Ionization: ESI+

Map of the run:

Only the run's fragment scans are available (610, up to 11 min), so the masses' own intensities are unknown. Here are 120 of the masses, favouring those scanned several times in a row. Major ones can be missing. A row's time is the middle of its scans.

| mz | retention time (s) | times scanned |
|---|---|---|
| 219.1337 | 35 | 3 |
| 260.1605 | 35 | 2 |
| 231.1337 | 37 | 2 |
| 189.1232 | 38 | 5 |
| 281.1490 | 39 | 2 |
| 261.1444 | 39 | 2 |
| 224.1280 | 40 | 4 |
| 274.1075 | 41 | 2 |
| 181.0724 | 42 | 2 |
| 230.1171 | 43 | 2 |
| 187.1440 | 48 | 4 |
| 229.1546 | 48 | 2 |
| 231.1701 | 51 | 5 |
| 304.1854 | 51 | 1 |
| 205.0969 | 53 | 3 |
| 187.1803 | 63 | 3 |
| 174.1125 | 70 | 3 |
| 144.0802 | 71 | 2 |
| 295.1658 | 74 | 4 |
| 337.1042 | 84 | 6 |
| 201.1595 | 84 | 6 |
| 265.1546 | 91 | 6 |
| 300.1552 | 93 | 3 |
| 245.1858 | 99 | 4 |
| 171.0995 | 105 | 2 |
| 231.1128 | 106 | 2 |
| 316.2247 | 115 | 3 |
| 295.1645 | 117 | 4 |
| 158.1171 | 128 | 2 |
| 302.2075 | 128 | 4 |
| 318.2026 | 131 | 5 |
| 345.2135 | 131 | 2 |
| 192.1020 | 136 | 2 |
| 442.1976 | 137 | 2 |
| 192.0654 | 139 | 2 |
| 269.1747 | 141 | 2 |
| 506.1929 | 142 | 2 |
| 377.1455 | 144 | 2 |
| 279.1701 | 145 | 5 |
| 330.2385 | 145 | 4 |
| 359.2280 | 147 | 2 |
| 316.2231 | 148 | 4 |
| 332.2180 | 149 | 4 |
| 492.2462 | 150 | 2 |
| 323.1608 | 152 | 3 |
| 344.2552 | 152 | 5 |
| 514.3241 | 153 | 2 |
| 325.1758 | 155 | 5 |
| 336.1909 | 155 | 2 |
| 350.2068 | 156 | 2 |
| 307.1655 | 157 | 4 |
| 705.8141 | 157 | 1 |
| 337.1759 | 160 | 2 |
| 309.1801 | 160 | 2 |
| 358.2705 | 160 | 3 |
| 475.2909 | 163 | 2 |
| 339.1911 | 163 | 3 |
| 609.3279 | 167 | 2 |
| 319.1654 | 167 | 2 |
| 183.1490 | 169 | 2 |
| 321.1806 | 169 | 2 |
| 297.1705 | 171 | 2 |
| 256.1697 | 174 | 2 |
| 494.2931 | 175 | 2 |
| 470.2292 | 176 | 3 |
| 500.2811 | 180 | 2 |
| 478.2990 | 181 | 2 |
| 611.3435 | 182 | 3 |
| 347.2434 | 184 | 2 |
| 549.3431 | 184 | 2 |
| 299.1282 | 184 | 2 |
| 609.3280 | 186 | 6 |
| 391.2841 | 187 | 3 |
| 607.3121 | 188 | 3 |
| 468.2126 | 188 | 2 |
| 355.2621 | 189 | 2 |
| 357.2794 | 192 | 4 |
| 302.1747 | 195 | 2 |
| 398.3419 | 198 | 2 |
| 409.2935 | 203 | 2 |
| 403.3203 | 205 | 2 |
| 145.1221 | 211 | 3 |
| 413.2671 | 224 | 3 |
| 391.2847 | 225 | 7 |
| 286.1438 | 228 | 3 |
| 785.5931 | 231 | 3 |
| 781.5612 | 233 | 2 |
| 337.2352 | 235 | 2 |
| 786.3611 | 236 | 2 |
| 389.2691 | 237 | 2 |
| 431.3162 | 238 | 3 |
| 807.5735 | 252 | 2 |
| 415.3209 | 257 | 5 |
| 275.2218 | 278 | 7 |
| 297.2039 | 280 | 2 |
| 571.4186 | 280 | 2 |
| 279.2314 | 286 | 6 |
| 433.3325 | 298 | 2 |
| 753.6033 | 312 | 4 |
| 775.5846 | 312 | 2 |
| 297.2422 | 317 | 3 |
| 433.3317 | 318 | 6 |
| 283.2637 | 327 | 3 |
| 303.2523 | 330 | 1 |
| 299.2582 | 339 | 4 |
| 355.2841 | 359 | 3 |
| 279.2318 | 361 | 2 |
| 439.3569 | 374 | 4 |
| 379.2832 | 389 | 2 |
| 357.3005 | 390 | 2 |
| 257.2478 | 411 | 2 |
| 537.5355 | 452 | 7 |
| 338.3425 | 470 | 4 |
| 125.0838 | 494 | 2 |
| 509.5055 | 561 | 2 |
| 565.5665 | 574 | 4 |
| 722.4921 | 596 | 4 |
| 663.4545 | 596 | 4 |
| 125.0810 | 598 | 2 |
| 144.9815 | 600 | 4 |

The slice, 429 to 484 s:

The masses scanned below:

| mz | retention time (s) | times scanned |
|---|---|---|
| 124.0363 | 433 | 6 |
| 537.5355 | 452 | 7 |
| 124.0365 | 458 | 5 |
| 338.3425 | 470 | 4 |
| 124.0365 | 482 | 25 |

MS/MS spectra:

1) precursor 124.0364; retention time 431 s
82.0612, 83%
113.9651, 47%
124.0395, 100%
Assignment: Tentative composition C4H7NNaO2+. This scan alone may not settle the call.

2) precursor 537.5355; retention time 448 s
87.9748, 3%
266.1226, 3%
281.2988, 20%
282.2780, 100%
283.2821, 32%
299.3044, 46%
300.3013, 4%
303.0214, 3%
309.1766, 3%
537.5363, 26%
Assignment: Tentatively N-[2-(hexadecanoylamino)ethyl]hexadecanamide, CCCCCCCCCCCCCCCC(=O)NCCNC(=O)CCCCCCCCCCCCCCC or a related isomer (C34H68N2O2, [M+H]+). Estimated probability 0.63. Likely class: Fatty Acyls. This scan alone may not settle the call.
Peaks:
- m/z 282.2780 C18H36NO+
- m/z 299.3044 C18H39N2O+
- m/z 537.5363 C34H69N2O2+ precursor

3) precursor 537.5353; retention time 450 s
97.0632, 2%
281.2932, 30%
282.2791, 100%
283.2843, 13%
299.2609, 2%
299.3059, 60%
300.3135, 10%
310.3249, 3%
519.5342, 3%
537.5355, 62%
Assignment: Tentatively N-[2-(hexadecanoylamino)ethyl]hexadecanamide, CCCCCCCCCCCCCCCC(=O)NCCNC(=O)CCCCCCCCCCCCCCC or a related isomer (C34H68N2O2, [M+H]+). Estimated probability 0.66. Likely class: Fatty Acyls.
Peaks:
- m/z 281.2932 C18H37N2+
- m/z 282.2791 C18H36NO+
- m/z 299.3059 C18H39N2O+
- m/z 537.5355 C34H69N2O2+ precursor

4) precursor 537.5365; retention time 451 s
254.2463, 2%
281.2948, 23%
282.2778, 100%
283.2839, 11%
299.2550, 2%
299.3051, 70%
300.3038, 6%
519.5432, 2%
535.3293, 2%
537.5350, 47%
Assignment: Tentatively N-[2-(hexadecanoylamino)ethyl]hexadecanamide, CCCCCCCCCCCCCCCC(=O)NCCNC(=O)CCCCCCCCCCCCCCC or a related isomer (C34H68N2O2, [M+H]+). Estimated probability 0.66.
Peaks:
- m/z 281.2948 C18H37N2+
- m/z 282.2778 C18H36NO+
- m/z 299.3051 C18H39N2O+
- m/z 537.5350 C34H69N2O2+ precursor

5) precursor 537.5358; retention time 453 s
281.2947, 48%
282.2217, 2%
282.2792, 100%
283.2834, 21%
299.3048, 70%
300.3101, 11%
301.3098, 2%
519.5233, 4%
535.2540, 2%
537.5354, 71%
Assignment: Tentatively N-[2-(hexadecanoylamino)ethyl]hexadecanamide, CCCCCCCCCCCCCCCC(=O)NCCNC(=O)CCCCCCCCCCCCCCC or a related isomer (C34H68N2O2, [M+H]+). Estimated probability 0.67. Likely class: Fatty Acyls.
Peaks:
- m/z 281.2947 C18H37N2+
- m/z 282.2792 C18H36NO+
- m/z 299.3048 C18H39N2O+
- m/z 537.5354 C34H69N2O2+ precursor

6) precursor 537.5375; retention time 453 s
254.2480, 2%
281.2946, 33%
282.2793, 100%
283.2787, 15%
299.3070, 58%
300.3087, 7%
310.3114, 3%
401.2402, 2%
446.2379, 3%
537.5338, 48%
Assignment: Tentatively N-[2-(hexadecanoylamino)ethyl]hexadecanamide, CCCCCCCCCCCCCCCC(=O)NCCNC(=O)CCCCCCCCCCCCCCC or a related isomer (C34H68N2O2, [M+H]+). Estimated probability 0.66. Likely class: Fatty Acyls.
Peaks:
- m/z 281.2946 C18H37N2+
- m/z 282.2793 C18H36NO+
- m/z 299.3070 C18H39N2O+
- m/z 537.5338 C34H69N2O2+ precursor

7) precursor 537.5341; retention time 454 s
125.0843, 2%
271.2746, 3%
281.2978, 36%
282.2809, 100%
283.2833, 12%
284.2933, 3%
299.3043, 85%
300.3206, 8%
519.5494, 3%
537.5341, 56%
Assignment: Tentative composition C34H69N2O2+. This scan alone may not settle the call.

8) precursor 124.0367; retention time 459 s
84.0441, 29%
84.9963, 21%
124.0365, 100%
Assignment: C4H7NNaO2+; most likely C4H7NO2 as [M+Na]+. No structure assigned. This scan alone may not settle the call. Estimated probability 0.70.
Peaks:
- m/z 84.0441 C4H6NO+ (loss of HNaO)
- m/z 124.0365 C4H7NNaO2+ precursor

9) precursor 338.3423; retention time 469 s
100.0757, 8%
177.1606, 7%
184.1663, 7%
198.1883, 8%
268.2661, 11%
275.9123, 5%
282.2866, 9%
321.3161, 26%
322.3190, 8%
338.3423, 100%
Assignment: Probably FA 22:1 amide, C22H43NO, as [M+H]+.

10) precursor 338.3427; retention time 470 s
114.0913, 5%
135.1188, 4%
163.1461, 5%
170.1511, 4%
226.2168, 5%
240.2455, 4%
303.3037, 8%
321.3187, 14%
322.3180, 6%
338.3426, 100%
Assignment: Composition C22H44NO+; not identified further.

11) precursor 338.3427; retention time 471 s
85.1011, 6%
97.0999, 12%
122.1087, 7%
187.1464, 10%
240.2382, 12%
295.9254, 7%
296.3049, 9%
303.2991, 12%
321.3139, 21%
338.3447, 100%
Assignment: Losses from the precursor: NH3 to 321.3139. By mass alone: 97.0999 C7H13+, 85.1011 C6H13+.

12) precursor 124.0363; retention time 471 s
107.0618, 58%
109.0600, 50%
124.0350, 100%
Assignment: Tentative composition C4H7NNaO2+. This scan alone may not settle the call.

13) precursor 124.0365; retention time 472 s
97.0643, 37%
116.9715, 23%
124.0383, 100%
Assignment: Tentative composition C4H7NNaO2+. This scan alone may not settle the call.

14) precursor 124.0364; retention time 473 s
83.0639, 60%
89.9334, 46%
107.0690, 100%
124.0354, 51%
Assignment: Tentative composition C4H7NNaO2+. This scan alone may not settle the call.

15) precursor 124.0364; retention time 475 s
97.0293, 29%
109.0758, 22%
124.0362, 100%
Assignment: Tentative composition C4H7NNaO2+. This scan alone may not settle the call.

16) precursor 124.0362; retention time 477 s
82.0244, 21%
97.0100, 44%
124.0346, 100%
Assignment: Tentative composition C4H7NNaO2+. This scan alone may not settle the call.

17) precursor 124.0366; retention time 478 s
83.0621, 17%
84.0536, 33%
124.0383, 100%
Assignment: Tentative composition C4H7NNaO2+. This scan alone may not settle the call.

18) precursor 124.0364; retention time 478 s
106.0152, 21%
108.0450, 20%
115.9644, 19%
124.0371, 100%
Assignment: Tentative composition C4H7NNaO2+. This scan alone may not settle the call.

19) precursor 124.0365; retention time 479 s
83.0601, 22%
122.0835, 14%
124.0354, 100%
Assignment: Tentative composition C4H7NNaO2+. This scan alone may not settle the call.

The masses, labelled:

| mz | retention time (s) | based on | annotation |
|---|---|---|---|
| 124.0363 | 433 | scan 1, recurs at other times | tentatively C4H7NNaO2+ (perhaps background, or a peak's tail) |
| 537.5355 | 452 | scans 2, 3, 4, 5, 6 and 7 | tentatively N-[2-(hexadecanoylamino)ethyl]hexadecanamide or an isomer, C34H68N2O2 [M+H]+, usually a lab contaminant |
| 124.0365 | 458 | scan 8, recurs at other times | probably C4H7NO2 [M+Na]+ (perhaps background, or a peak's tail) |
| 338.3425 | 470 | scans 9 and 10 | likely FA 22:1 amide, C22H43NO [M+H]+, usually a lab contaminant |
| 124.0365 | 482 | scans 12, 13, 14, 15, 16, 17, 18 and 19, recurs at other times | tentatively C4H7NNaO2+ (perhaps background, or a peak's tail) |